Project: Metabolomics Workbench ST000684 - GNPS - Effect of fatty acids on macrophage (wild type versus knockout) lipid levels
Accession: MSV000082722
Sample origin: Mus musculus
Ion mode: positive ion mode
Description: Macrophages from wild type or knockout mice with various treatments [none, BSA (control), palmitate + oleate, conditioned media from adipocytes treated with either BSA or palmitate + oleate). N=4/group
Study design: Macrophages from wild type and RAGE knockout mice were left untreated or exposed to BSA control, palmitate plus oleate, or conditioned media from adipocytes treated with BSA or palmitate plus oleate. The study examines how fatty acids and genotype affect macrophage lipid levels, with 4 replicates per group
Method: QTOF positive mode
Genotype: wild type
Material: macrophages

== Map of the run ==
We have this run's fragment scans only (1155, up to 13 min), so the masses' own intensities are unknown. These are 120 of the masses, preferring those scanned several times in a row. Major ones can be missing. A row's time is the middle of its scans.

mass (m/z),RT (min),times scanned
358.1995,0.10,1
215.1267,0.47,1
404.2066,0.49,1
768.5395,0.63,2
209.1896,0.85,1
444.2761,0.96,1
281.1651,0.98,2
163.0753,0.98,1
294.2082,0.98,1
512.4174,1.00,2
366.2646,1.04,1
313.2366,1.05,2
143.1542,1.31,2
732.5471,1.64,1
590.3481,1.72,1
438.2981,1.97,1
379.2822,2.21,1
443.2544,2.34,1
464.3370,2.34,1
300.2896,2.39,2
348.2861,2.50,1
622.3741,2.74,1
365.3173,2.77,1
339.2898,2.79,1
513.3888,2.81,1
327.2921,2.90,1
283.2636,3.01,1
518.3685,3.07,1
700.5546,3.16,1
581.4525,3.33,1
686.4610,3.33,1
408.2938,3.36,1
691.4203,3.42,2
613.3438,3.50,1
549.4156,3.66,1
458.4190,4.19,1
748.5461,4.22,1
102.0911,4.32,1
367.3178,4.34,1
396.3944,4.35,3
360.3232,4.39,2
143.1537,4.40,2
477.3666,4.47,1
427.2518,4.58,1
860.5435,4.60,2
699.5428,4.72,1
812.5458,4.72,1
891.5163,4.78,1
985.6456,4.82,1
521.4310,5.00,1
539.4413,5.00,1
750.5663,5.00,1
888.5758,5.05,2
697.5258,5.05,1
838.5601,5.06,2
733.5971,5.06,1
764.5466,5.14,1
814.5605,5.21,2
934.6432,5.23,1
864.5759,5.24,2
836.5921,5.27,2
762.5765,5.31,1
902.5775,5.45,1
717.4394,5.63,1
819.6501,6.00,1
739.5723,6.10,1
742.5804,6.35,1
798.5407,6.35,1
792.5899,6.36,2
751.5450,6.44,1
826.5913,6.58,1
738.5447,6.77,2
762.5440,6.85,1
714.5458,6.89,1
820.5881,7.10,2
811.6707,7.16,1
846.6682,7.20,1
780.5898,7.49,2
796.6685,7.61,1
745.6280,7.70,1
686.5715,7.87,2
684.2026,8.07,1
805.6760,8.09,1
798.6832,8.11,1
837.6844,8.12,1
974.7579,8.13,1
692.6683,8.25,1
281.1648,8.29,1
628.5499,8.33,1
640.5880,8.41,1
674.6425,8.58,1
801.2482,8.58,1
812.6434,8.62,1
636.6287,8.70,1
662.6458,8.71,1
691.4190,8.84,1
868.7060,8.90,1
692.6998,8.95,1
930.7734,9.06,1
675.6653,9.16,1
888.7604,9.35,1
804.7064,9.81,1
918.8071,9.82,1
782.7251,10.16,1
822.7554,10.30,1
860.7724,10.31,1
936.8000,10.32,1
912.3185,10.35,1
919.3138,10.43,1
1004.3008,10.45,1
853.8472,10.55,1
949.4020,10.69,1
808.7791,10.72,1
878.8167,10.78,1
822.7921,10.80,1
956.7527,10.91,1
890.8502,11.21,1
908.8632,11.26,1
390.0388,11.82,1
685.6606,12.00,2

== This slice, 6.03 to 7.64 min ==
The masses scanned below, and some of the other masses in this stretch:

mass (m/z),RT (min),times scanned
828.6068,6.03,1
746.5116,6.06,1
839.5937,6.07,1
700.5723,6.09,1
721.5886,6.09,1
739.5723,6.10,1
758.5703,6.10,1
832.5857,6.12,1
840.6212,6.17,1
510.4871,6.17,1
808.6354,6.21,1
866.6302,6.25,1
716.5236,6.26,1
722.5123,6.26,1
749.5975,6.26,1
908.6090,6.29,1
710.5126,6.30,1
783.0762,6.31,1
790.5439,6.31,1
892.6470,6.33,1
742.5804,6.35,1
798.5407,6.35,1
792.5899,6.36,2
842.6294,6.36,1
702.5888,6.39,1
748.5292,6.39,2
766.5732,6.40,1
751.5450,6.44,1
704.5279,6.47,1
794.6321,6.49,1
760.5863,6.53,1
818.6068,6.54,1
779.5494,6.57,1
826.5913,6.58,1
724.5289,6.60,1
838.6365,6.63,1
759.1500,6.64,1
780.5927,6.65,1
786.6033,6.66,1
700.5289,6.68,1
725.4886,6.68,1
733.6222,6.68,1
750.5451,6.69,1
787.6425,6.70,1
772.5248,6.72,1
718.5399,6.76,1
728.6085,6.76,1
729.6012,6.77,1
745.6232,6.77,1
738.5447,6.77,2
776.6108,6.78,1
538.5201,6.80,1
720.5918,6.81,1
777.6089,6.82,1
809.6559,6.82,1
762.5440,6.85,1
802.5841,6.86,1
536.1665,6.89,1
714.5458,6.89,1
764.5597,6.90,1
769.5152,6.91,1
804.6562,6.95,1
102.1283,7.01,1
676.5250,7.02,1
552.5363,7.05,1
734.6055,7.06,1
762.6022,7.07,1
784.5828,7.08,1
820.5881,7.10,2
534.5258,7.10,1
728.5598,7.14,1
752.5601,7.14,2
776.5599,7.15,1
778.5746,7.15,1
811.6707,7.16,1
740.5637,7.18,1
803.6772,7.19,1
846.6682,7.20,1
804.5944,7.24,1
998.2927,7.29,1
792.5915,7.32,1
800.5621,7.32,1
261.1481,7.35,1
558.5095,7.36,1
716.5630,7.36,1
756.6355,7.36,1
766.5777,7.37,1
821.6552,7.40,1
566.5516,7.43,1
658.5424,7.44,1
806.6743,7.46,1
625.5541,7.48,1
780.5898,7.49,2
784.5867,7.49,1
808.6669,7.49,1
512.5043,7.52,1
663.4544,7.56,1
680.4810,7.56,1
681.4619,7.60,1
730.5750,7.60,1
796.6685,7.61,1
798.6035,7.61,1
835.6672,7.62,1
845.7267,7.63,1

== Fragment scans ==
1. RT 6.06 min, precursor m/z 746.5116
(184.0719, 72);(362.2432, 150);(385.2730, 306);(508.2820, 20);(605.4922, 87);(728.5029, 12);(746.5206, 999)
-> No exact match. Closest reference: PE O-40:7 ([M+H]+ 776.5589), shifted by -30.0470 (-C2H6). That gives C43H72NO7P ([M+H]+). The formula is firmer than the structure.
Peak assignments:
  362.2432 C18H37NO4P+
  508.2820 C27H43NO6P+
  605.4922 C41H65O3+ (C2H8NO4P lost)

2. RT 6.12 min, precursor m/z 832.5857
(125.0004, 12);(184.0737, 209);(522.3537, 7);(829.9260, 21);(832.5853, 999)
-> Likely formula C48H82NO8P ([M+H]+, ion C48H83NO8P+). (p = 0.98). Class: Glycerophospholipids.
Peak assignments:
  125.0004 C2H6O4P+
  184.0737 C5H15NO4P+
  832.5853 C48H83NO8P+ precursor

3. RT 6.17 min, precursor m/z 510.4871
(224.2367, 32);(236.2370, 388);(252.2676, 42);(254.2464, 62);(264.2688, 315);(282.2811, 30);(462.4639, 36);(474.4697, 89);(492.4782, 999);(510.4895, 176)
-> Level 3: Cer 32:1;O2 | C32H63NO3 | [M+H]+.
Peak assignments:
  236.2370 C16H30N+
  252.2676 C17H34N+
  254.2464 C16H32NO+
  264.2688 C18H34N+
  492.4782 C32H62NO2+ (H2O lost)
  510.4895 C32H64NO3+ precursor

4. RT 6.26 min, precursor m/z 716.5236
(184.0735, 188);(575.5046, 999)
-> Ion formula C39H75NO8P+; adduct and structure open. (p = 0.95). Class: Glycerophospholipids.
Peak assignments:
  184.0735 C5H15NO4P+
  575.5046 C37H67O4+ (C2H8NO4P lost)

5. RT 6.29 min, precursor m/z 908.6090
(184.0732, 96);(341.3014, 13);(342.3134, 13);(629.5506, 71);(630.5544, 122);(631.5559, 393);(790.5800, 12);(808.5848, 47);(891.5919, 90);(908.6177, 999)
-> Ion formula probably C47H89NO13P+. The selected precursor is its M+2 isotope peak. (p = 0.54)

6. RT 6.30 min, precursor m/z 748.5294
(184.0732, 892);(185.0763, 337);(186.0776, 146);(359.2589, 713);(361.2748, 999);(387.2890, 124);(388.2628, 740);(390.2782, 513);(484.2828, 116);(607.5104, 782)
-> Ion formula C43H75NO7P+; adduct and structure open. (p = 1.00). Class: Glycerophospholipids.
Peak assignments:
  184.0732 C5H15NO4P+
  359.2589 C23H35O3+
  361.2748 C23H37O3+
  387.2890 C25H39O3+
  484.2828 C25H43NO6P+
  607.5104 C41H67O3+ (C2H8NO4P lost)

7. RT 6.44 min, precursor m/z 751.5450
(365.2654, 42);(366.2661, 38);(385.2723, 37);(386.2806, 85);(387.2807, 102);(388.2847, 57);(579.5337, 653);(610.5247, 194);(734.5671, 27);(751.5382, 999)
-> Mass differences fit C2H8NO4P to 610.5247. Formula candidates: C42H75N2O9+, score 0.08. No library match.

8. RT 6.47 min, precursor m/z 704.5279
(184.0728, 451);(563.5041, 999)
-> Ion formula C38H75NO8P+; adduct and structure open. (p = 1.00). Class: Glycerophospholipids.
Peak assignments:
  184.0728 C5H15NO4P+
  563.5041 C36H67O4+ (C2H8NO4P lost)

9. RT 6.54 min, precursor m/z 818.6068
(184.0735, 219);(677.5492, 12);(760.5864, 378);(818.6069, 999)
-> [M+H]+ of PC O-40:7, C48H84NO7P (rule-based lipid annotation).
Peak assignments:
  184.0735 C5H15NO4P+
  818.6069 C48H85NO7P+ precursor

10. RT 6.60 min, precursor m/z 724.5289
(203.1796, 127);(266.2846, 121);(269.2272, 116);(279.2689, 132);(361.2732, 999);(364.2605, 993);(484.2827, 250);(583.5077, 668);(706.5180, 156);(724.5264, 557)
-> Tentatively the lipid PE O-36:5 (C41H74NO7P, [M+H]+). (p = 0.58).
Peak assignments:
  203.1796 C15H23+
  266.2846 C18H36N+
  269.2272 C20H29+
  279.2689 C19H35O+
  361.2732 C23H37O3+
  364.2605 C18H39NO4P+
  484.2827 C25H43NO6P+
  583.5077 C39H67O3+ (C2H8NO4P lost)
  706.5180 C41H73NO6P+ (H2O lost)
  724.5264 C41H75NO7P+ precursor

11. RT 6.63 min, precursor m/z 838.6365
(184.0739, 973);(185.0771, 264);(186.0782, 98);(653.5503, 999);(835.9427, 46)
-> phosphatidylcholine; PC 40:4; C48H88NO8P; [M+H]+.
Peak assignments:
  184.0739 C5H15NO4P+

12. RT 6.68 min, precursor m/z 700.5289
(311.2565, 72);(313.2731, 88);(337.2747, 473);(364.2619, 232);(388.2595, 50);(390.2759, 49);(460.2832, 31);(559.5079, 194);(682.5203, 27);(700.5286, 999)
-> Tentatively the lipid PE O-34:3 (C39H74NO7P, [M+H]+). (p = 0.57).
Peak assignments:
  311.2565 C19H35O3+
  313.2731 C19H37O3+
  337.2747 C21H37O3+
  388.2595 C20H39NO4P+
  390.2759 C20H41NO4P+
  460.2832 C23H43NO6P+
  559.5079 C37H67O3+ (C2H8NO4P lost)
  700.5286 C39H75NO7P+ precursor

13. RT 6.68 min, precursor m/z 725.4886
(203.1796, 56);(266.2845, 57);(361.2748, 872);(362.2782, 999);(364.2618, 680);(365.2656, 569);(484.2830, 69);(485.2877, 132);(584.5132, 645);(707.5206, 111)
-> Formula candidates: C39H70N2O8P+, score 0.10. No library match.

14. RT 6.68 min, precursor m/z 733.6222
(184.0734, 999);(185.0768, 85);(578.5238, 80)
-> Lipid SM 36:0;O2 (C41H85N2O6P, [M+H]+); chains and positions are not fixed. (p = 1.00).
Peak assignments:
  184.0734 C5H15NO4P+
  578.5238 C33H73NO4P+ (C8H13NO2 lost)

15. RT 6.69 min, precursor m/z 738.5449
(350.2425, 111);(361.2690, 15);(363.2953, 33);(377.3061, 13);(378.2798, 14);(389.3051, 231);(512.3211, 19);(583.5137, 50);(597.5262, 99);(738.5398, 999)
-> Ion formula C42H77NO7P+; adduct and structure open. (p = 0.97). Class: Glycerophospholipids.
Peak assignments:
  377.3061 C24H41O3+
  378.2798 C26H36NO+
  389.3051 C25H41O3+
  597.5262 C40H69O3+ (C2H8NO4P lost)
  738.5398 C42H77NO7P+ precursor

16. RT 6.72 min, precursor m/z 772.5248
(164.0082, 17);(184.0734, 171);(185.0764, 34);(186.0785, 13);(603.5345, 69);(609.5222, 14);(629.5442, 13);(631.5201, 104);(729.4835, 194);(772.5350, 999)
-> Ion formula probably C43H76NNaO7P+. (p = 0.51).
Peak assignments:
  164.0082 C2H8NNaO4P+
  729.4835 C41H71NaO7P+ (C2H5N lost)

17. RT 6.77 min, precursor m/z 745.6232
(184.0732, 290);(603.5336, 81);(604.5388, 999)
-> Ion formula C42H86N2O6P+; adduct and structure open.

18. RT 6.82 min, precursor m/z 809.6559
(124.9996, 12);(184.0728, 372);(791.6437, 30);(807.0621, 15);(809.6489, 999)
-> Probably SM 42:4;O2, C47H89N2O6P, as [M+H]+. A better scan would help confirm this. (p = 0.83).
Peak assignments:
  184.0728 C5H15NO4P+
  791.6437 C47H88N2O5P+ (H2O lost)
  809.6489 C47H90N2O6P+ precursor

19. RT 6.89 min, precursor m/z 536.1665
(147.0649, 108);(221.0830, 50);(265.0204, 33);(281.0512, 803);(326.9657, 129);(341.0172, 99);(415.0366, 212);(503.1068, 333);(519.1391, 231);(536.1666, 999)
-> Likely siloxane background ion. (p = 0.95)

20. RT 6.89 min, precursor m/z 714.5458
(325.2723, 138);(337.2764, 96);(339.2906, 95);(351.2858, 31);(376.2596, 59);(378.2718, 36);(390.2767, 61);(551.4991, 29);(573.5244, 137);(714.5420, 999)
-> Likely formula C40H76NO7P ([M+H]+, ion C40H77NO7P+). (p = 0.87). Class: Glycerophospholipids. A better scan would help confirm this.
Peak assignments:
  325.2723 C20H37O3+
  337.2764 C24H35N+•
  339.2906 C21H39O3+
  376.2596 C19H39NO4P+
  573.5244 C38H69O3+ (C2H8NO4P lost)
  714.5420 C40H77NO7P+ precursor

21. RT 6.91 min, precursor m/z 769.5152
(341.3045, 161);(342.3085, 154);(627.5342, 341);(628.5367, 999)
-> Ion formula C44H75NaO7P+; adduct and structure open. Another ion of the same compound would help confirm this.

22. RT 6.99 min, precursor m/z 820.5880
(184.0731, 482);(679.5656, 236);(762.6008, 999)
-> Ion formula probably C47H83NO8P+.

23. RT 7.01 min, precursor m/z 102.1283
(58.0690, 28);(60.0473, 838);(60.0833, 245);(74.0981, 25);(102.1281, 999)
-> Ion formula probably C6H16N+.

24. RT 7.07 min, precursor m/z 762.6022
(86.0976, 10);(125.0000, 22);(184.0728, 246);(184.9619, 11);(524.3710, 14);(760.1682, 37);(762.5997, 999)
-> [M+H]+ of PC 34:0, C42H84NO8P (rule-based lipid annotation). Sum composition; the individual chains are not resolved.
Peak assignments:
  125.0000 C2H6O4P+
  184.0728 C5H15NO4P+
  524.3710 C26H55NO7P+
  762.5997 C42H85NO8P+ precursor

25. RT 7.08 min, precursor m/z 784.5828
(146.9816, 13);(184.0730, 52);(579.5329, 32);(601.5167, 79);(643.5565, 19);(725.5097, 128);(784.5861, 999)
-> Appears at about the same time as scan 24, and the two masses fit one molecule, C42H84NO8P, as [M+H]+ there and [M+Na]+ here. So this ion is probably C42H84NNaO8P+.
Peak assignments:
  146.9816 C2H5NaO4P+
  725.5097 C39H75NaO8P+ (C3H9N lost)
  784.5861 C42H84NNaO8P+ precursor

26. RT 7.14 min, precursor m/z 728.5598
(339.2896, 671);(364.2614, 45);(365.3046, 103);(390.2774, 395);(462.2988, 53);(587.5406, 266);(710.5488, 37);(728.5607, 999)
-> Tentatively the lipid PE O-36:3 (C41H78NO7P, [M+H]+). (p = 0.55).
Peak assignments:
  339.2896 C21H39O3+
  365.3046 C23H41O3+
  462.2988 C23H45NO6P+
  587.5406 C39H71O3+ (C2H8NO4P lost)
  710.5488 C41H77NO6P+ (H2O lost)
  728.5607 C41H79NO7P+ precursor

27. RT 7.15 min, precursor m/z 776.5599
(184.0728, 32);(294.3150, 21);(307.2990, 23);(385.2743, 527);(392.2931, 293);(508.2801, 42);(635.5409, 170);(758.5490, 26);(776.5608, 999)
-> Ion formula C45H79NO7P+; adduct and structure open. (p = 1.00). Class: Glycerophospholipids.
Peak assignments:
  184.0728 C5H15NO4P+
  307.2990 C21H39O+
  385.2743 C25H37O3+
  508.2801 C27H43NO6P+
  635.5409 C43H71O3+ (C2H8NO4P lost)
  758.5490 C45H77NO6P+ (H2O lost)
  776.5608 C45H79NO7P+ precursor

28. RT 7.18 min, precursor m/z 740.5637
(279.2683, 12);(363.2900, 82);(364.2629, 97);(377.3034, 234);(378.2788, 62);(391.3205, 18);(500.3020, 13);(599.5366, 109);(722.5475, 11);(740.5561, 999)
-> Ion formula probably C42H79NO7P+.
Peak assignments:
  279.2683 C19H35O+
  363.2900 C23H39O3+
  364.2629 C25H34NO+
  377.3034 C24H41O3+
  378.2788 C26H36NO+
  391.3205 C25H43O3+
  599.5366 C40H71O3+ (C2H8NO4P lost)
  722.5475 C42H77NO6P+ (H2O lost)
  740.5561 C42H79NO7P+ precursor

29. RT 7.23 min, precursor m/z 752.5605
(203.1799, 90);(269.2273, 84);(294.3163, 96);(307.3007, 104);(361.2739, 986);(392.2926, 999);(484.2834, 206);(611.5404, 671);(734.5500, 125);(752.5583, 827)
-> Lipid PE O-38:5 (C43H78NO7P, [M+H]+); chains and positions are not fixed. (p = 0.98).
Peak assignments:
  203.1799 C15H23+
  269.2273 C20H29+
  294.3163 C20H40N+
  307.3007 C21H39O+
  361.2739 C23H37O3+
  484.2834 C25H43NO6P+
  611.5404 C41H71O3+ (C2H8NO4P lost)
  734.5500 C43H77NO6P+ (H2O lost)
  752.5583 C43H79NO7P+ precursor

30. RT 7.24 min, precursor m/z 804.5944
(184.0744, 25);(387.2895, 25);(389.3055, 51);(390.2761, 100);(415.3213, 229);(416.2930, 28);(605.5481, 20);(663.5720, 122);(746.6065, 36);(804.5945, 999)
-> Ion formula C47H83NO7P+; adduct and structure open. (p = 0.97). Class: Glycerophospholipids.
Peak assignments:
  387.2895 C25H39O3+
  389.3055 C25H41O3+
  390.2761 C20H41NO4P+
  415.3213 C27H43O3+
  605.5481 C39H73O4+ (C8H10NO3P lost)
  663.5720 C45H75O3+ (C2H8NO4P lost)
  804.5945 C47H83NO7P+ precursor

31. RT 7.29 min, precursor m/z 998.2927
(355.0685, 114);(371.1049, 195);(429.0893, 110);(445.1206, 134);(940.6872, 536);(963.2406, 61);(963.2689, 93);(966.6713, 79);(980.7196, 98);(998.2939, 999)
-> Likely siloxane background ion. A better scan would help confirm this. (p = 0.93)

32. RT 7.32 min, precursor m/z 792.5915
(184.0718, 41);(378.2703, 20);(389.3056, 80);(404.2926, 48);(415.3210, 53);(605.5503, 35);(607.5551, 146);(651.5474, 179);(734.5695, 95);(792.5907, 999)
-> Likely formula C46H82NO7P ([M+H]+, ion C46H83NO7P+). (p = 0.74). Class: Glycerophospholipids.
Peak assignments:
  389.3056 C25H41O3+
  415.3210 C27H43O3+
  605.5503 C39H73O4+ (C7H10NO3P lost)
  651.5474 C40H76O4P+ (C6H7NO3 lost)
  792.5907 C46H83NO7P+ precursor

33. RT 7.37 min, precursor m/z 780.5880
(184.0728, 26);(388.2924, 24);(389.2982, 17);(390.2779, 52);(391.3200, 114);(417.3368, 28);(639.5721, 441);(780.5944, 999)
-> Formula: undetermined. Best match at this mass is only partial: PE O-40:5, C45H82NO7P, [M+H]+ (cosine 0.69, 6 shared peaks). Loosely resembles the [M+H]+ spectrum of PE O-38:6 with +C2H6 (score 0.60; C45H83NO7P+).

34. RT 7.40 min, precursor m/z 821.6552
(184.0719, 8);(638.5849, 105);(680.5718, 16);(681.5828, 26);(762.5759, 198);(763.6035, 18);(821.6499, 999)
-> Likely formula C46H91N2O6P ([M+Na]+, ion C46H91N2NaO6P+). (p = 0.98). Class: Sphingolipids.
Peak assignments:
  762.5759 C43H82NNaO6P+ (C3H9N lost)
  821.6499 C46H91N2NaO6P+ precursor

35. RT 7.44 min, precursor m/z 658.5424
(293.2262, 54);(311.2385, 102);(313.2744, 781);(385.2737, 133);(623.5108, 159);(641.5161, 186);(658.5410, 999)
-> C41H68O5, [M+NH4]+: DG 16:0_22:6 or an isomer (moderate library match). Belongs to diacylglycerol.
Peak assignments:
  293.2262 C22H29+
  313.2744 C19H37O3+
  385.2737 C25H37O3+
  641.5161 C41H69O5+ (NH3 lost)
  658.5410 C41H72NO5+ precursor

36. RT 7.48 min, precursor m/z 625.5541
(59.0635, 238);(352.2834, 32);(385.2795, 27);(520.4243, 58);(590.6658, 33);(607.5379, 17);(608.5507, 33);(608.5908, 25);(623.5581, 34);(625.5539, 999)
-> Ion formula probably C37H73N2O5+. A better scan would help confirm this.

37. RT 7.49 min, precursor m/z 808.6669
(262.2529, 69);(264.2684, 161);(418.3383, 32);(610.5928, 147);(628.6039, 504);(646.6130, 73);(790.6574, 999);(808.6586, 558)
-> Mass differences fit H2O to 790.6574, C6H12O6 to 628.6039. Formula: undetermined. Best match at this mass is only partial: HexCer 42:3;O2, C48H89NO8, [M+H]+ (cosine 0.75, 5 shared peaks).

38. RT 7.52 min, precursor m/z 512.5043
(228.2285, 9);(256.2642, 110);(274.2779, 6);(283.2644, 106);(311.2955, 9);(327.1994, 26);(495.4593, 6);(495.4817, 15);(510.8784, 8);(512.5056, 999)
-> Ion formula probably C32H66NO3+. (p = 0.87).
Peak assignments:
  256.2642 C16H34NO+
  283.2644 C18H35O2+
  311.2955 C20H39O2+
  512.5056 C32H66NO3+ precursor

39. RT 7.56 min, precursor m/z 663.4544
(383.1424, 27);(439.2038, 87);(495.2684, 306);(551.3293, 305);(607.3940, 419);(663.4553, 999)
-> Ion formula probably C42H64O4P+. Another ion of the same compound would help confirm this.

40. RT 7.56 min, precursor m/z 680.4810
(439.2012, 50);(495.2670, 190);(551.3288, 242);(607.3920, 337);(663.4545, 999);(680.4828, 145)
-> Tentatively Tris(2,4-di-tert-butylphenyl)phosphate, CC(C)(C)c1ccc(OP(=O)(Oc2ccc(C(C)(C)C)cc2C(C)(C)C)Oc2ccc(C(C)(C)C)cc2C(C)(C)C)c(C(C)(C)C)c1 (C42H63O4P, [M+NH4]+). (p = 0.50). Class: Organic phosphoric acids and derivatives.
Candidates for C42H63O4P [M+NH4]+, with the chance of each:
  50% Tris(2,4-di-tert-butylphenyl)phosphate, CC(C)(C)c1ccc(OP(=O)(Oc2ccc(C(C)(C)C)cc2C(C)(C)C)Oc2ccc(C(C)(C)C)cc2C(C)(C)C)c(C(C)(C)C)c1
  4% tris(3,5-ditert-butylphenyl) phosphate, CC(C)(C)c1cc(OP(=O)(Oc2cc(C(C)(C)C)cc(C(C)(C)C)c2)Oc2cc(C(C)(C)C)cc(C(C)(C)C)c2)cc(C(C)(C)C)c1
  46% other
Peak assignments:
  439.2012 C26H32O4P+
  495.2670 C30H40O4P+ (C12H27N lost)
  551.3288 C34H48O4P+ (C8H19N lost)
  607.3920 C38H56O4P+ (C4H11N lost)
  663.4545 C42H64O4P+ (NH3 lost)
  680.4828 C42H67NO4P+ precursor

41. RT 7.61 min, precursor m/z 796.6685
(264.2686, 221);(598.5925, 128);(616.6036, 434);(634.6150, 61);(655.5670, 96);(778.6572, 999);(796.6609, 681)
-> Likely formula C47H89NO8 ([M+H]+, ion C47H90NO8+). (p = 1.00). Class: Sphingolipids.
Peak assignments:
  264.2686 C18H34N+
  598.5925 C41H76NO+ (C6H14O7 lost)
  616.6036 C41H78NO2+ (C6H12O6 lost)
  634.6150 C41H80NO3+ (C6H10O5 lost)
  778.6572 C47H88NO7+ (H2O lost)
  796.6609 C47H90NO8+ precursor

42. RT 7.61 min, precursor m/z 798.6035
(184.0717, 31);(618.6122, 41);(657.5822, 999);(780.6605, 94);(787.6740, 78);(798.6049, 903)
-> PE 40:3, C45H84NO8P, [M+H]+; phosphatidylethanolamine by its class-specific fragments. Only the total of carbons and double bonds is known.
Peak assignments:
  657.5822 C43H77O4+ (C2H8NO4P lost)
  798.6049 C45H85NO8P+ precursor

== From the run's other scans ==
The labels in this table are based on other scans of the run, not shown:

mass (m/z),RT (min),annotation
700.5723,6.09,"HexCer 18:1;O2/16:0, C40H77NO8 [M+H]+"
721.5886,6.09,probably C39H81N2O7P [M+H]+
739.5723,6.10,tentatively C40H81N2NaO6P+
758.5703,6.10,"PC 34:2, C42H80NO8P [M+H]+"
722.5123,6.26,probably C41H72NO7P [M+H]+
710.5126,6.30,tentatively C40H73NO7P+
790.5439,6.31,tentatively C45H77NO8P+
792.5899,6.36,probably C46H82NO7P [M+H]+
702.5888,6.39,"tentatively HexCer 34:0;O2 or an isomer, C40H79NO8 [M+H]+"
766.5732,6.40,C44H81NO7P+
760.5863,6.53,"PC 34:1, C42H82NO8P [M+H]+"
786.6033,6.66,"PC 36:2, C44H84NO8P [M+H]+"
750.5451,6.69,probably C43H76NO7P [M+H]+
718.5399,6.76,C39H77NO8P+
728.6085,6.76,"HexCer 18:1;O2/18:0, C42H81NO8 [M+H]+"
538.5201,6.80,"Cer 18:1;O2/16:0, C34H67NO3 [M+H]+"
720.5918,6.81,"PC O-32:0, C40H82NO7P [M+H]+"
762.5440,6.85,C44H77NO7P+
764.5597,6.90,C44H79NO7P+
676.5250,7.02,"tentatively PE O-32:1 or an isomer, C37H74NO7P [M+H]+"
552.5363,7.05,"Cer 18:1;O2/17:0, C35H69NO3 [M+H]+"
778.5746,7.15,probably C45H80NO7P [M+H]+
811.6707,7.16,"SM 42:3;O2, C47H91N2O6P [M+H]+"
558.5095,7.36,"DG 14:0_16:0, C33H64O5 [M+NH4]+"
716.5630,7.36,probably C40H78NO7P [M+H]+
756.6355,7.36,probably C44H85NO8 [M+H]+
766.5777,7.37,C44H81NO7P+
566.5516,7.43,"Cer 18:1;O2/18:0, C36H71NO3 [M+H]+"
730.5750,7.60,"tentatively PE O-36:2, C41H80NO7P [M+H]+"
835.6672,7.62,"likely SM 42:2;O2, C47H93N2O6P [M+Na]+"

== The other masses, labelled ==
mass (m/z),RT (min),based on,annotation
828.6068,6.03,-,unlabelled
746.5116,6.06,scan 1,probably C43H72NO7P [M+H]+
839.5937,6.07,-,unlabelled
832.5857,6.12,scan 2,probably C48H82NO8P [M+H]+
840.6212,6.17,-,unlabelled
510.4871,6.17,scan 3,"Cer 32:1;O2, C32H63NO3 [M+H]+"
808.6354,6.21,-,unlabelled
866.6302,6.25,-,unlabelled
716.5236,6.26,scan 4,C39H75NO8P+
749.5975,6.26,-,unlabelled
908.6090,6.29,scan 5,perhaps an isotope peak of C47H89NO13P+
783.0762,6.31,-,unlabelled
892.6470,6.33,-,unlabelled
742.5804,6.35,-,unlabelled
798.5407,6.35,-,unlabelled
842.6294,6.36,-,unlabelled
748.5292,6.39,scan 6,C43H75NO7P+
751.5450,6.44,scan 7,unlabelled
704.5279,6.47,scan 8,C38H75NO8P+
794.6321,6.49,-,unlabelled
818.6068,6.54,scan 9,"PC O-40:7, C48H84NO7P [M+H]+"
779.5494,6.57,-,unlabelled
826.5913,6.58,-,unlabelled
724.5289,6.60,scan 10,"tentatively PE O-36:5, C41H74NO7P [M+H]+"
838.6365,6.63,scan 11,"PC 40:4, C48H88NO8P [M+H]+"
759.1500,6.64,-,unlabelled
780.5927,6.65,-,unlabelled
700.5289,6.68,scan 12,"tentatively PE O-34:3, C39H74NO7P [M+H]+"
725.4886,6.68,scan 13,unlabelled
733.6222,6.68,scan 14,"SM 36:0;O2, C41H85N2O6P [M+H]+"
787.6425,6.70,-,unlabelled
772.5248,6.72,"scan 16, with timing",probably [M+Na]+ of the molecule that gives 750.5451 (C43H76NO7P)
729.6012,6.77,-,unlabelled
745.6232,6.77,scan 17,probably C42H86N2O6P+
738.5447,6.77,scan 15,C42H77NO7P+
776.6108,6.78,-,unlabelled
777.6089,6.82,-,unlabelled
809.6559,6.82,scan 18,"likely SM 42:4;O2, C47H89N2O6P [M+H]+"
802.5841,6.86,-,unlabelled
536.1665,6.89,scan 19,probably a siloxane background ion
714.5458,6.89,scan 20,probably C40H76NO7P [M+H]+
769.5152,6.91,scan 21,probably C44H75NaO7P+
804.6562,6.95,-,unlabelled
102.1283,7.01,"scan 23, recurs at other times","tentatively C6H16N+ (perhaps background, or a peak's tail)"
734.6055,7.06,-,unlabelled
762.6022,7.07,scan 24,"PC 34:0, C42H84NO8P [M+H]+"
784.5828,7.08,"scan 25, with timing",probably [M+Na]+ of the molecule that gives 762.6022 (PC 34:0)
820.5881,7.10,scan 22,tentatively C47H83NO8P+
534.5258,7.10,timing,probably [M+H-H2O]+ of the molecule that gives 552.5363 (Cer 18:1;O2/17:0)
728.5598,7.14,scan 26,"tentatively PE O-36:3, C41H78NO7P [M+H]+"
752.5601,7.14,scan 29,"PE O-38:5, C43H78NO7P [M+H]+"
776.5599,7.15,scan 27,C45H79NO7P+
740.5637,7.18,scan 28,tentatively C42H79NO7P+
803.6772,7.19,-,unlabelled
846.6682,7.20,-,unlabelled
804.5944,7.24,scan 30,C47H83NO7P+
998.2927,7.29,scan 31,probably a siloxane background ion
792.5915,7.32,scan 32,probably C46H82NO7P [M+H]+
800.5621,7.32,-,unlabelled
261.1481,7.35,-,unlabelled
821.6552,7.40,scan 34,probably C46H91N2O6P [M+Na]+
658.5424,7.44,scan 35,"tentatively DG 16:0_22:6 or an isomer, C41H68O5 [M+NH4]+"
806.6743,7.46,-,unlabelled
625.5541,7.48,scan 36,tentatively C37H73N2O5+
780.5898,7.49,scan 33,unlabelled
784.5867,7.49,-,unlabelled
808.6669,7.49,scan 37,unlabelled
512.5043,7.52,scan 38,tentatively C32H66NO3+
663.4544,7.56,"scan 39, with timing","probably [M+H]+ of the molecule that gives 680.4810 (tentatively Tris(2,4-di-tert-butylphenyl)phosphate), usually a lab contaminant"
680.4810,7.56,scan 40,"tentatively Tris(2,4-di-tert-butylphenyl)phosphate, C42H63O4P [M+NH4]+, usually a lab contaminant"
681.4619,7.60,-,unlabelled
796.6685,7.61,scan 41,probably C47H89NO8 [M+H]+
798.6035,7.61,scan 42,"PE 40:3, C45H84NO8P [M+H]+"
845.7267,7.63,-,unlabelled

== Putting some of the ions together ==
- At 6.69 min, 2 masses probably come from one molecule, C43H76NO7P: 750.5451 [M+H]+ and 772.5248 [M+Na]+.
- At 7.05 min, 2 masses probably come from one molecule, Cer 18:1;O2/17:0 (C35H69NO3): 552.5363 [M+H]+ and 534.5258 [M+H-H2O]+.
- At 7.07 min, 2 masses probably come from one molecule, PC 34:0 (C42H84NO8P): 762.6022 [M+H]+ and 784.5828 [M+Na]+.
- At 7.56 min, 2 masses probably come from one molecule, tentatively Tris(2,4-di-tert-butylphenyl)phosphate (C42H63O4P), usually a lab contaminant: 680.4810 [M+NH4]+ and 663.4544 [M+H]+.